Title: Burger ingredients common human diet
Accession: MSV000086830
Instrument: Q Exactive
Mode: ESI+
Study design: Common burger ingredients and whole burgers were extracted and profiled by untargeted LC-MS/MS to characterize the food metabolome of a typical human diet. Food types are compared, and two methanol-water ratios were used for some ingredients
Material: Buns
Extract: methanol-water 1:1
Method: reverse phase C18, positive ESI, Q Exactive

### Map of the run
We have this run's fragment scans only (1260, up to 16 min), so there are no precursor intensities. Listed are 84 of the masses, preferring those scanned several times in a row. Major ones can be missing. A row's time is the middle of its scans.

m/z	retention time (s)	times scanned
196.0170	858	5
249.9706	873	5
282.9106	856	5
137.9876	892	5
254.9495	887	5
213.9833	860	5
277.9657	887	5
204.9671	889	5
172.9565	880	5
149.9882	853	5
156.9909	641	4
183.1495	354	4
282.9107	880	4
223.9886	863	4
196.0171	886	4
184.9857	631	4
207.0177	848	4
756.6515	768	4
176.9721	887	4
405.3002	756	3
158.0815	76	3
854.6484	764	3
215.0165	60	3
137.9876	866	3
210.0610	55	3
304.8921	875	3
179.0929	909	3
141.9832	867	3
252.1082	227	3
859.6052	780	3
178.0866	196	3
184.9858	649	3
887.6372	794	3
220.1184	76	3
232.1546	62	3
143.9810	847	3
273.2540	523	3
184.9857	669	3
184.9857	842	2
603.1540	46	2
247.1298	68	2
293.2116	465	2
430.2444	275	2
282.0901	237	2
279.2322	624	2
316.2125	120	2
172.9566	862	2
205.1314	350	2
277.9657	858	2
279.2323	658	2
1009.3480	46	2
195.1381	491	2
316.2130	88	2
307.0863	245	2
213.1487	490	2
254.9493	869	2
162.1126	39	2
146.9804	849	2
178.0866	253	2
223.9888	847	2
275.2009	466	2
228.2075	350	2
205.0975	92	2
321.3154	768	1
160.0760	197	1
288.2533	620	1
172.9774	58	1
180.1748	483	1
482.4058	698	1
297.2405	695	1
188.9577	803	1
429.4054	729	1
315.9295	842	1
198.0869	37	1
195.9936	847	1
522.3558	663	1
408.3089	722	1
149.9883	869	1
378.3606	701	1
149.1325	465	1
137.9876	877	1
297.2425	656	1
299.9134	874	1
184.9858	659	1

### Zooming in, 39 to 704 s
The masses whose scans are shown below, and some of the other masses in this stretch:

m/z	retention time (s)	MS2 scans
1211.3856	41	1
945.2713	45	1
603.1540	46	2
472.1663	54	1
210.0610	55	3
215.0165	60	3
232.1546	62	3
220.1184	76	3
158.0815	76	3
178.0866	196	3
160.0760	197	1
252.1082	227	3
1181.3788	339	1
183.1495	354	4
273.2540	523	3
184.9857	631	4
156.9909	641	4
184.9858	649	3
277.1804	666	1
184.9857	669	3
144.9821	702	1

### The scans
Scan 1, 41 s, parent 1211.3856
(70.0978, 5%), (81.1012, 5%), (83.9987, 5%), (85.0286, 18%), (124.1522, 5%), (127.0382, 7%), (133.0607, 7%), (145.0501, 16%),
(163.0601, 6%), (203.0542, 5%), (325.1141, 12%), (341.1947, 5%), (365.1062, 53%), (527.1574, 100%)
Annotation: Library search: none. No confident formula.

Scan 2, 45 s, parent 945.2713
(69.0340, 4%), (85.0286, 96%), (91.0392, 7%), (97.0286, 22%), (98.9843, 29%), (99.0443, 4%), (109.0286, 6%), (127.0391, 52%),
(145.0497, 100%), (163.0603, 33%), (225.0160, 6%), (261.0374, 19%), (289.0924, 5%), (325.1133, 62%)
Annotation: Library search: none. No confident formula.

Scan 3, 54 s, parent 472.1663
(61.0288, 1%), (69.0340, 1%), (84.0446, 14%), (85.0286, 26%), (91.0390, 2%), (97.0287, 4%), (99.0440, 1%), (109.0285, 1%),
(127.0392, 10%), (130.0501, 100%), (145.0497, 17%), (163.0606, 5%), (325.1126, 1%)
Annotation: Tentative composition C17H30NO14+.
Peak assignments: 163.0606: C6H11O5+; 145.0497: C6H9O4+; 130.0501: C5H8NO3+; 127.0392: C6H7O3+; 97.0287: C5H5O2+; 85.0286: C4H5O2+; 84.0446: C4H6NO+

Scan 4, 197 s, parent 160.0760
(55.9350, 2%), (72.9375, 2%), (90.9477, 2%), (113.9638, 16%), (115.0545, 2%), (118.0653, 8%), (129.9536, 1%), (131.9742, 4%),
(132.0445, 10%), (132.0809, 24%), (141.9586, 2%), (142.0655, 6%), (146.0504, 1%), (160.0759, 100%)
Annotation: Composition C10H10NO+; not identified further. This scan alone may not settle the call.
Peak assignments: 160.0759: precursor; 142.0655: C10H8N+; 132.0809: C9H10N+; 132.0445: C8H6NO+; 118.0653: C8H8N+; 115.0545: C9H7+
Chance of each structure for C10H9NO [M+H]+: Indole-3-acetaldehyde, O=CCc1c[nH]c2ccccc12, p=0.35; none of these, p=0.65

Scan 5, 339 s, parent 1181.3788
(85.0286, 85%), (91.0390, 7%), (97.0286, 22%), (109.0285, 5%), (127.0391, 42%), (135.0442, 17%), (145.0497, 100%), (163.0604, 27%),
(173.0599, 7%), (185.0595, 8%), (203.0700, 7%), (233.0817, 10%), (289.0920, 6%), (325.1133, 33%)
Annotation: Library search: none. No confident formula.

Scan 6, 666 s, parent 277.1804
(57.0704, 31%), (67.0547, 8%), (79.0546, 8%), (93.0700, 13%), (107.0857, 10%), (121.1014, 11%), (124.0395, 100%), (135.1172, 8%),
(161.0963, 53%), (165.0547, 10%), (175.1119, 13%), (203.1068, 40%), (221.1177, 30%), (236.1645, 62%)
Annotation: Tentative composition C17H25O3+. This spectrum alone may not be enough to confirm it.
Peak assignments: 221.1177: C13H17O3+; 203.1068: C13H15O2+; 175.1119: C12H15O+; 165.0547: C9H9O3+; 161.0963: C11H13O+; 135.1172: C10H15+; 121.1014: C9H13+; 107.0857: C8H11+; 93.0700: C7H9+; 79.0546: C6H7+; 67.0547: C5H7+; 57.0704: C4H9+

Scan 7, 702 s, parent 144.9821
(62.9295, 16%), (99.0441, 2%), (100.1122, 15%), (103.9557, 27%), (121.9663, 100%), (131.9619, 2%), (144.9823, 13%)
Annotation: Likely inorganic or metal-containing ion.

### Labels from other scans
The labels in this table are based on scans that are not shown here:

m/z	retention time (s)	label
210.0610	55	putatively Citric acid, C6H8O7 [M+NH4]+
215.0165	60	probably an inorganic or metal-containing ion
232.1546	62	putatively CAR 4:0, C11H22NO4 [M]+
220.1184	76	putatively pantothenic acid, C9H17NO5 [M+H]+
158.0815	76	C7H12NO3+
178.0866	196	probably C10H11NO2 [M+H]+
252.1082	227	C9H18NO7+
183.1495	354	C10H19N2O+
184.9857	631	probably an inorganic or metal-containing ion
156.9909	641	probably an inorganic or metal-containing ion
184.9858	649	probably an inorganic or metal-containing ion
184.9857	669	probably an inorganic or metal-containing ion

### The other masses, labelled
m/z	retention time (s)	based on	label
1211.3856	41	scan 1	unlabelled
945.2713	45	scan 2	unlabelled
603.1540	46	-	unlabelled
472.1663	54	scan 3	tentatively C17H30NO14+
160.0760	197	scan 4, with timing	probably [M+H-H2O]+ of the molecule that gives 178.0866 (C10H11NO2)
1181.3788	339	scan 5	unlabelled
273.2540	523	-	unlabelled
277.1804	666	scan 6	tentatively C17H25O3+
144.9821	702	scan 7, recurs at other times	probably an inorganic or metal-containing ion (perhaps background, or a peak's tail)

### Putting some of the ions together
- At 196 s, 2 masses probably come from one molecule, C10H11NO2: 178.0866 [M+H]+ and 160.0760 [M+H-H2O]+.